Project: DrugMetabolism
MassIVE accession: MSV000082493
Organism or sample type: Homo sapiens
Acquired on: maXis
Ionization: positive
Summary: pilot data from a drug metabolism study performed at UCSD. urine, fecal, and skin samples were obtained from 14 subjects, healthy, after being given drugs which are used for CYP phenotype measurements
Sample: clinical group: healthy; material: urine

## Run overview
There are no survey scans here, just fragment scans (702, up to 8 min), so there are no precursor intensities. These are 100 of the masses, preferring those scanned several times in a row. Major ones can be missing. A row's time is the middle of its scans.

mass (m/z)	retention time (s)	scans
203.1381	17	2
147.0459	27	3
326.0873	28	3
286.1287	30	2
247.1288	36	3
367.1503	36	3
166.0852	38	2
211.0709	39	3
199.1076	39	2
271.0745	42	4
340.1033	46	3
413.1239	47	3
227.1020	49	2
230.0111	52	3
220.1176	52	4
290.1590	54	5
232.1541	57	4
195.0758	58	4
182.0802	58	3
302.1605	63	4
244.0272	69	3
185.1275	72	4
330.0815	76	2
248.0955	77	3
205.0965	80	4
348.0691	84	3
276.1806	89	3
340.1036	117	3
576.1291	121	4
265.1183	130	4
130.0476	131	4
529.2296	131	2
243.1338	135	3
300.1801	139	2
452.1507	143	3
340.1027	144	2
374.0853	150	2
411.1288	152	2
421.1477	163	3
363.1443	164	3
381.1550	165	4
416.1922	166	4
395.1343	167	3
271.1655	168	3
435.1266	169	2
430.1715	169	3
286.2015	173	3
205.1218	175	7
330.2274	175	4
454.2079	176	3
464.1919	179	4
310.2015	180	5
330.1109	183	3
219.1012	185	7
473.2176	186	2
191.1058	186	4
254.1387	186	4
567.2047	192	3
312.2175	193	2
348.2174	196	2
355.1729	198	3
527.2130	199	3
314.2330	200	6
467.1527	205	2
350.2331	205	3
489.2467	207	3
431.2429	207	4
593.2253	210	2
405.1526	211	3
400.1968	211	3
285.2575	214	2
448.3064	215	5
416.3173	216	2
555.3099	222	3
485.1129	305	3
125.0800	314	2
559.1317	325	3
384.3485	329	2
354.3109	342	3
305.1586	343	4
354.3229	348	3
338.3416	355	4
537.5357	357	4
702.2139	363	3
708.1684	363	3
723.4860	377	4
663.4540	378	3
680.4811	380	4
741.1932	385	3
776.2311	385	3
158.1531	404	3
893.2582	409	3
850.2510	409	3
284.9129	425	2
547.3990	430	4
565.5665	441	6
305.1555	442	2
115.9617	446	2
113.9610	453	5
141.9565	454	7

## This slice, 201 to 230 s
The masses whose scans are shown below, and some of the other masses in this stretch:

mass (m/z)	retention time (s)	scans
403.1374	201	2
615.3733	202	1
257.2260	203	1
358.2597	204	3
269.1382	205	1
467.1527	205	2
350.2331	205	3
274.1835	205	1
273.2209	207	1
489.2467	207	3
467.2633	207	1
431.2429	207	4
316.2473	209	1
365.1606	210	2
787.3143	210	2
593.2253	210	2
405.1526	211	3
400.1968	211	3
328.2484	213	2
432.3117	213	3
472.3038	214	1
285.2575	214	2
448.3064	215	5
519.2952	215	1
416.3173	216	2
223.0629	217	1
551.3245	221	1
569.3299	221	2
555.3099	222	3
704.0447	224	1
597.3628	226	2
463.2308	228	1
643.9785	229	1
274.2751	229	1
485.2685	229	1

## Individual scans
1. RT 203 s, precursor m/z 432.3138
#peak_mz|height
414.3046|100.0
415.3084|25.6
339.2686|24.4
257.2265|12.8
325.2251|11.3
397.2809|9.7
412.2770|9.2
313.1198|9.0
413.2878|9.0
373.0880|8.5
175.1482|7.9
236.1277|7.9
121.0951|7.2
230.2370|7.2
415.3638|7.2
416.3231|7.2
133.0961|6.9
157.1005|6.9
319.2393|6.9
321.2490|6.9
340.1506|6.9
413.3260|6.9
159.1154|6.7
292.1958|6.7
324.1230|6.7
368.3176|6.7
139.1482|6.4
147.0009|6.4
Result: The ion is C26H42NO4+. This scan alone may not settle the call.

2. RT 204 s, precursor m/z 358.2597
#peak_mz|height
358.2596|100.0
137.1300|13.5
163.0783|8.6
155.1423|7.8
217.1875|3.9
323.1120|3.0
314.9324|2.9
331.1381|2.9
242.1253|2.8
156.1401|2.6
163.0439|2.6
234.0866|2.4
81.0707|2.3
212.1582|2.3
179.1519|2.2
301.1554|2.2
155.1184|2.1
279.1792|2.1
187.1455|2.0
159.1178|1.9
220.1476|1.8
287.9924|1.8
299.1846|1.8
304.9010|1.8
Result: The ion is C19H36NO5+. This scan alone may not settle the call.

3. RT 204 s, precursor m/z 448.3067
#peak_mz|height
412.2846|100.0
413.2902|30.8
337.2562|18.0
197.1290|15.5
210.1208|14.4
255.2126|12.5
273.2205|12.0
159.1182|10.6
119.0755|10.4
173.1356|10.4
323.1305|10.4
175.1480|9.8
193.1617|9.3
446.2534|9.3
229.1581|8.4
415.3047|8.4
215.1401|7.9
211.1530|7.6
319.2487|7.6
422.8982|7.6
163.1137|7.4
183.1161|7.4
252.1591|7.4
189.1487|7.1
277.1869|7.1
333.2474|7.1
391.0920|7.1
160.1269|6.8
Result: Ion formula probably C26H42NO5+. Confidence 0.89. Likely class: Steroids and steroid derivatives.
Peak assignments: 412.2846 C26H38NO3+ loss of 2 H2O | 273.2205 C19H29O+ | 252.1591 C14H22NO3+ | 229.1581 C16H21O+ | 215.1401 C15H19O+ | 197.1290 C15H17+ | 183.1161 C14H15+ | 175.1480 C13H19+

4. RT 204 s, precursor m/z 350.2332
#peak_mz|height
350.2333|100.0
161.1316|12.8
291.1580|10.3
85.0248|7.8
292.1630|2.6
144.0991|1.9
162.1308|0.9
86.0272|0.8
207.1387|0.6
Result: Ion C20H32NO4+, likely [M+H]+ of C20H31NO4; structure open. Confidence 0.91.
Peak assignments: 350.2333 C20H32NO4+ (precursor) | 291.1580 C17H23O4+ loss of C3H9N | 161.1316 C12H17+ | 144.0991 C7H14NO2+
Structure candidates for C20H31NO4 [M+H]+, most likely first: 20% CC(C)Cc1ccc(C(C)C(=O)OC(CC(=O)[O-])C[N+](C)(C)C)cc1 (in silico) | 80% other

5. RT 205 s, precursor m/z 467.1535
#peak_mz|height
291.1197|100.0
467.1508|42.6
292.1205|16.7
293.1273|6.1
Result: Ion C20H28NaO11+, likely [M+Na]+ of C20H28O11; structure open. This scan alone may not settle the call. Confidence 0.80.
Structure candidates for C20H28O11 [M+Na]+, most likely first: 13% CC12CCC(C(=O)OC3OC(C(=O)O)C(O)C(O)C3O)C(CCC(=O)O)C1CCC2=O | 87% other

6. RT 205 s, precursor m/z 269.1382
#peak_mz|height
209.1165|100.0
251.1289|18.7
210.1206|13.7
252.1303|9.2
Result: The ion is C14H21O5+. This ion alone may not settle the call. Confidence 0.92.
Peak assignments: 209.1165 C12H17O3+ loss of C2H4O2

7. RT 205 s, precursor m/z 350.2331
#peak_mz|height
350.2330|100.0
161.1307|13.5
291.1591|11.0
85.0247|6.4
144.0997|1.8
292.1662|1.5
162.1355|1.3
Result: Ion C20H32NO4+, likely [M+H]+ of C20H31NO4; structure open. Confidence 0.91.
Peak assignments: 350.2330 C20H32NO4+ (precursor) | 291.1591 C17H23O4+ loss of C3H9N | 161.1307 C12H17+ | 144.0997 C7H14NO2+
Structure candidates for C20H31NO4 [M+H]+, most likely first: 20% CC(C)Cc1ccc(C(C)C(=O)OC(CC(=O)[O-])C[N+](C)(C)C)cc1 (in silico) | 80% other

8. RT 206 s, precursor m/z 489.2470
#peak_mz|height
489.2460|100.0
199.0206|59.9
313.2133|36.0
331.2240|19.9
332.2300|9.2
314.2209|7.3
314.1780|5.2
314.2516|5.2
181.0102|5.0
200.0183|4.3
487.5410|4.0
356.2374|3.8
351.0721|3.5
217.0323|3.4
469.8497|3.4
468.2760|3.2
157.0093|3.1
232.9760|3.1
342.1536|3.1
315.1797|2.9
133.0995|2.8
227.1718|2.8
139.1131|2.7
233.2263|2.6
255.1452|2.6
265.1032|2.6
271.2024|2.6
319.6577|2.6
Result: [M+Na]+ of C25H38O8; probably Androsterone glucuronide, CC12CCC3C(CCC4CC(OC5OC(C(=O)O)C(O)C(O)C5O)CCC43C)C1CCC2=O or a near isomer. Confidence 0.81. Likely class: Steroids and steroid derivatives.
Peak assignments: 489.2460 C25H38NaO8+ (precursor) | 315.1797 C16H27O6+ | 233.2263 C17H29+ | 217.0323 C8H9O7+ | 157.0093 C4H6NaO5+ | 133.0995 C10H13+

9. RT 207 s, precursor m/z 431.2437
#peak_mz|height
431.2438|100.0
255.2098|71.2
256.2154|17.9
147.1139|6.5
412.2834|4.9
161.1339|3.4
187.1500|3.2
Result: Ion formula probably C25H35O6+. This scan alone may not settle the call. Confidence 0.74.
Peak assignments: 431.2438 C25H35O6+ (precursor) | 255.2098 C19H27+ | 147.1139 C11H15+

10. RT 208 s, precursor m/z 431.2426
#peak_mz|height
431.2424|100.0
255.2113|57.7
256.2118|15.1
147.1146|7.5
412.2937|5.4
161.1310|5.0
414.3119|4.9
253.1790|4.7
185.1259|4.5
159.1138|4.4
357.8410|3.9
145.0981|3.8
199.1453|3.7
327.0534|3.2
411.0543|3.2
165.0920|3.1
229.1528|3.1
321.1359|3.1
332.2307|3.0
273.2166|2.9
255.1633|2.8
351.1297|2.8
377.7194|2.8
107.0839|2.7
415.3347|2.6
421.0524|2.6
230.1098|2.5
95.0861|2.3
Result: The ion is C25H35O6+. This scan alone may not settle the call.

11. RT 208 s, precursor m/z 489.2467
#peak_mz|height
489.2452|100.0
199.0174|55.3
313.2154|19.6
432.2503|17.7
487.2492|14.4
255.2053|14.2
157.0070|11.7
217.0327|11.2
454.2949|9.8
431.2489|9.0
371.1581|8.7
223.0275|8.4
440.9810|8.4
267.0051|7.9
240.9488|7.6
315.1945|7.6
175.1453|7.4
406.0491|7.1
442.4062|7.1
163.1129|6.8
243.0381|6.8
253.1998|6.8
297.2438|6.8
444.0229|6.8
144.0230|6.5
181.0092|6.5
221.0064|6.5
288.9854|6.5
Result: Tentatively Androsterone glucuronide, CC12CCC3C(CCC4CC(OC5OC(C(=O)O)C(O)C(O)C5O)CCC43C)C1CCC2=O or a related isomer (C25H38O8, [M+Na]+). Confidence 0.56.
Peak assignments: 489.2452 C25H38NaO8+ (precursor) | 315.1945 C20H27O3+ | 313.2154 C21H29O2+ | 217.0327 C8H9O7+ | 181.0092 C6H6NaO5+

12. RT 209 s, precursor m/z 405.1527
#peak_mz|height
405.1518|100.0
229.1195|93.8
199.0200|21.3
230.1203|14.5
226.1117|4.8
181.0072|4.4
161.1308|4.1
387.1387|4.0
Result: Ion C19H26NaO8+, likely [M+Na]+ of C19H26O8; structure open. Confidence 0.97. Likely class: Organooxygen compounds.
Peak assignments: 405.1518 C19H26NaO8+ (precursor) | 387.1387 C19H24NaO7+ loss of H2O | 181.0072 C6H6NaO5+ | 161.1308 C12H17+
Structure candidates for C19H26O8 [M+Na]+, most likely first: 48% CC(C)Cc1ccc(C(C)C(=O)OC2OC(C(=O)O)C(O)C(O)C2O)cc1 | 52% other

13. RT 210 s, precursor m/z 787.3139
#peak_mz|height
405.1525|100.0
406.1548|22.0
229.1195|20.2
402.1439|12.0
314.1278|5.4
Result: Elutes with scan 12, and the two masses fit one molecule, C19H26O8, as [M+Na]+ there and [2M+Na]+ here. So this ion is probably C38H52NaO16+.

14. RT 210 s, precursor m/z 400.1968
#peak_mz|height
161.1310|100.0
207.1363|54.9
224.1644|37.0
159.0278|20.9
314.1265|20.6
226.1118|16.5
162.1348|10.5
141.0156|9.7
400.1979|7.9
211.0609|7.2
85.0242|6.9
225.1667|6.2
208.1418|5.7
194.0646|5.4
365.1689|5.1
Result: Appears at about the same time as scan 12, and the two masses fit one molecule, C19H26O8, as [M+Na]+ there and [M+NH4]+ here. The ion is then C19H30NO8+.
Peak assignments: 224.1644 C13H22NO2+ | 207.1363 C13H19O2+ | 194.0646 C6H12NO6+ | 161.1310 C12H17+ | 159.0278 C6H7O5+ | 141.0156 C6H5O4+

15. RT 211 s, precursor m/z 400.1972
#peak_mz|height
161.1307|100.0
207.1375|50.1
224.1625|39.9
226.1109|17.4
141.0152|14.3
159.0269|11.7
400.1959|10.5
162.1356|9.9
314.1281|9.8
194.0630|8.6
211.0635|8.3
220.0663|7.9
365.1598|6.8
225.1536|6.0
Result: Comes out with scan 12, and together they fit one molecule, C19H26O8, as [M+Na]+ there and [M+NH4]+ here. The ion is then C19H30NO8+.
Peak assignments: 400.1959 C19H30NO8+ (precursor) | 365.1598 C19H25O7+ loss of H2O + NH3 | 224.1625 C13H22NO2+ | 207.1375 C13H19O2+ | 194.0630 C6H12NO6+ | 161.1307 C12H17+ | 159.0269 C6H7O5+ | 141.0152 C6H5O4+

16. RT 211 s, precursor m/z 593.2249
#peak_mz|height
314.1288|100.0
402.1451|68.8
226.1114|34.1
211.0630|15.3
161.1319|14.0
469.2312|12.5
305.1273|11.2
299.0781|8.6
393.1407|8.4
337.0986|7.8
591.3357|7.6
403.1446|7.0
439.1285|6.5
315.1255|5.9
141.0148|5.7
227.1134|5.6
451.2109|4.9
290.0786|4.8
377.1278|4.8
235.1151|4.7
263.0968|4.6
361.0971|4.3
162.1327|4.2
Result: Candidate ion formulas, none certain: C27H37N4O9S+ 0.23.

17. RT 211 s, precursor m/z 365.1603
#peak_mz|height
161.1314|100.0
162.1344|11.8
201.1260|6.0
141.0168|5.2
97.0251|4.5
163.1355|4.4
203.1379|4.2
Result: Ion formula probably C19H25O7+. Confidence 0.58.
Peak assignments: 201.1260 C14H17O+ | 161.1314 C12H17+ | 141.0168 C6H5O4+

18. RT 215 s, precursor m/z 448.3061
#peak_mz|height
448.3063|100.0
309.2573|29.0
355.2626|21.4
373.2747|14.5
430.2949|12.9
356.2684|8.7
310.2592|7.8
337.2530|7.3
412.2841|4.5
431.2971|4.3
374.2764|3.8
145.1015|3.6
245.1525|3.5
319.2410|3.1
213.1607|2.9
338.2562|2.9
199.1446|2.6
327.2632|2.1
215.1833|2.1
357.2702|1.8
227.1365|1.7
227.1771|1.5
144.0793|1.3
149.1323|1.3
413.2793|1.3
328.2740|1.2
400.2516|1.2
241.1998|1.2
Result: Ion C26H42NO5+, likely [M+H]+ of C26H41NO5; structure open. Confidence 0.95. Likely class: Steroids and steroid derivatives.
Peak assignments: 448.3063 C26H42NO5+ (precursor) | 430.2949 C26H40NO4+ loss of H2O | 412.2841 C26H38NO3+ loss of 2 H2O | 355.2626 C24H35O2+ loss of C2H7NO3 | 337.2530 C24H33O+ | 327.2632 C23H35O+ | 319.2410 C24H31+ | 309.2573 C23H33+ | 245.1525 C16H21O2+ | 227.1771 C17H23+ | 213.1607 C16H21+ | 199.1446 C15H19+ | 149.1323 C11H17+ | 145.1015 C11H13+ | 144.0793 C10H10N+
Structure candidates for C26H41NO5 [M+H]+, most likely first: 15% CC(CCC(=O)NCC(=O)O)C1CCC2C3CCC4CC(O)CCC4(C)C3CC(=O)C12C (in silico) | 3% 7-oxo-glycolithocholate, CC(CCC(=O)NCC(=O)O)C1CCC2C3C(=O)CC4CC(O)CCC4(C)C3CCC12C | 82% other

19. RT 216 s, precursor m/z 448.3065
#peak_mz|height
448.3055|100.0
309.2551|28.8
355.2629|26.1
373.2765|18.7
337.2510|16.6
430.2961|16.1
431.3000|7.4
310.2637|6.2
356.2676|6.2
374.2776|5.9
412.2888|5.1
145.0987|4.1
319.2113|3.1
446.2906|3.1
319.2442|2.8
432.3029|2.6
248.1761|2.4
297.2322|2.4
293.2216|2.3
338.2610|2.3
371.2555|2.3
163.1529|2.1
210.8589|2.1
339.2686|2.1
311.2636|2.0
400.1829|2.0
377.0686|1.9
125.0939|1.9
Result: Ion C26H42NO5+, likely [M+H]+ of C26H41NO5; structure open. Confidence 0.92.
Peak assignments: 448.3055 C26H42NO5+ (precursor) | 371.2555 C24H35O3+ loss of C2H7NO2 | 355.2629 C24H35O2+ loss of C2H7NO3 | 339.2686 C24H35O+ | 337.2510 C24H33O+ | 319.2442 C17H35O5+ | 309.2551 C23H33+ | 145.0987 C11H13+ | 125.0939 C8H13O+
Structure candidates for C26H41NO5 [M+H]+, most likely first: 15% CC(CCC(=O)NCC(=O)O)C1CCC2C3CCC4CC(O)CCC4(C)C3CC(=O)C12C (in silico) | 3% 7-oxo-glycolithocholate, CC(CCC(=O)NCC(=O)O)C1CCC2C3C(=O)CC4CC(O)CCC4(C)C3CCC12C | 82% other

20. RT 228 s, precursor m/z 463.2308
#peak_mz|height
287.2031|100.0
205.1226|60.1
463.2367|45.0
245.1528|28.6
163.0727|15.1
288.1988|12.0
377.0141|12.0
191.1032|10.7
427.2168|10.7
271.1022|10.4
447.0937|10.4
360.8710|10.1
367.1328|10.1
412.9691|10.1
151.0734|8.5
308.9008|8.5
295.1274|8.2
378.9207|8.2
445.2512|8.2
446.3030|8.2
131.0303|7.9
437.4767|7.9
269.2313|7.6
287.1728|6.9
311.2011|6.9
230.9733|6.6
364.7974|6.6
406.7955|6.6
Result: The ion is C25H35O8+. This scan alone may not settle the call.

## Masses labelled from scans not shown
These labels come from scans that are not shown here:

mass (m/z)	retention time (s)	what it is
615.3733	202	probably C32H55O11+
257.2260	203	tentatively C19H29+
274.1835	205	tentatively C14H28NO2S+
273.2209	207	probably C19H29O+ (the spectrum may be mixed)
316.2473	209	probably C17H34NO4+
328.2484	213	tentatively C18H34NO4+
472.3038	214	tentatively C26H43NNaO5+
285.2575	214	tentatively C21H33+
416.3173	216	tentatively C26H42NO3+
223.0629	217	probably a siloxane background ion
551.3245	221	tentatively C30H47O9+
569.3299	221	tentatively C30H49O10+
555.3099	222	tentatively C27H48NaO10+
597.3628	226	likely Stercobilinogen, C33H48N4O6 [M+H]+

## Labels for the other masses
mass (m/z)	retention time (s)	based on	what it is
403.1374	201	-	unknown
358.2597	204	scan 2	probably C19H36NO5+
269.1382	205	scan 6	probably C14H21O5+
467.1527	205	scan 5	probably C20H28O11 [M+Na]+
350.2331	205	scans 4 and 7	probably C20H31NO4 [M+H]+
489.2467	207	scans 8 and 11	likely Androsterone glucuronide or an isomer, C25H38O8 [M+Na]+
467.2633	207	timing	probably [M+H]+ of the molecule that gives 489.2467 (likely Androsterone glucuronide or an isomer)
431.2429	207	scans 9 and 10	tentatively C25H35O6+
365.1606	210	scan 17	tentatively C19H25O7+
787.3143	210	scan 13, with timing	probably [2M+Na]+ of the molecule that gives 405.1526 (C19H26O8)
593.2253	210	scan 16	unknown
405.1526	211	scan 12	probably C19H26O8 [M+Na]+
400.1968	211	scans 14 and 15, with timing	probably [M+NH4]+ of the molecule that gives 405.1526 (C19H26O8)
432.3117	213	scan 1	probably C26H42NO4+
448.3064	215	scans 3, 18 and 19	probably C26H41NO5 [M+H]+
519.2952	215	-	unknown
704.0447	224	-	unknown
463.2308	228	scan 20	probably C25H35O8+
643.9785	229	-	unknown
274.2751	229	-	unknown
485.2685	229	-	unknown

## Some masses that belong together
- At 207 s, 2 masses probably come from one molecule, likely Androsterone glucuronide or an isomer (C25H38O8): 489.2467 [M+Na]+ and 467.2633 [M+H]+.
- At 211 s, 3 masses probably come from one molecule, C19H26O8: 405.1526 [M+Na]+, 400.1968 [M+NH4]+ and 787.3143 [2M+Na]+.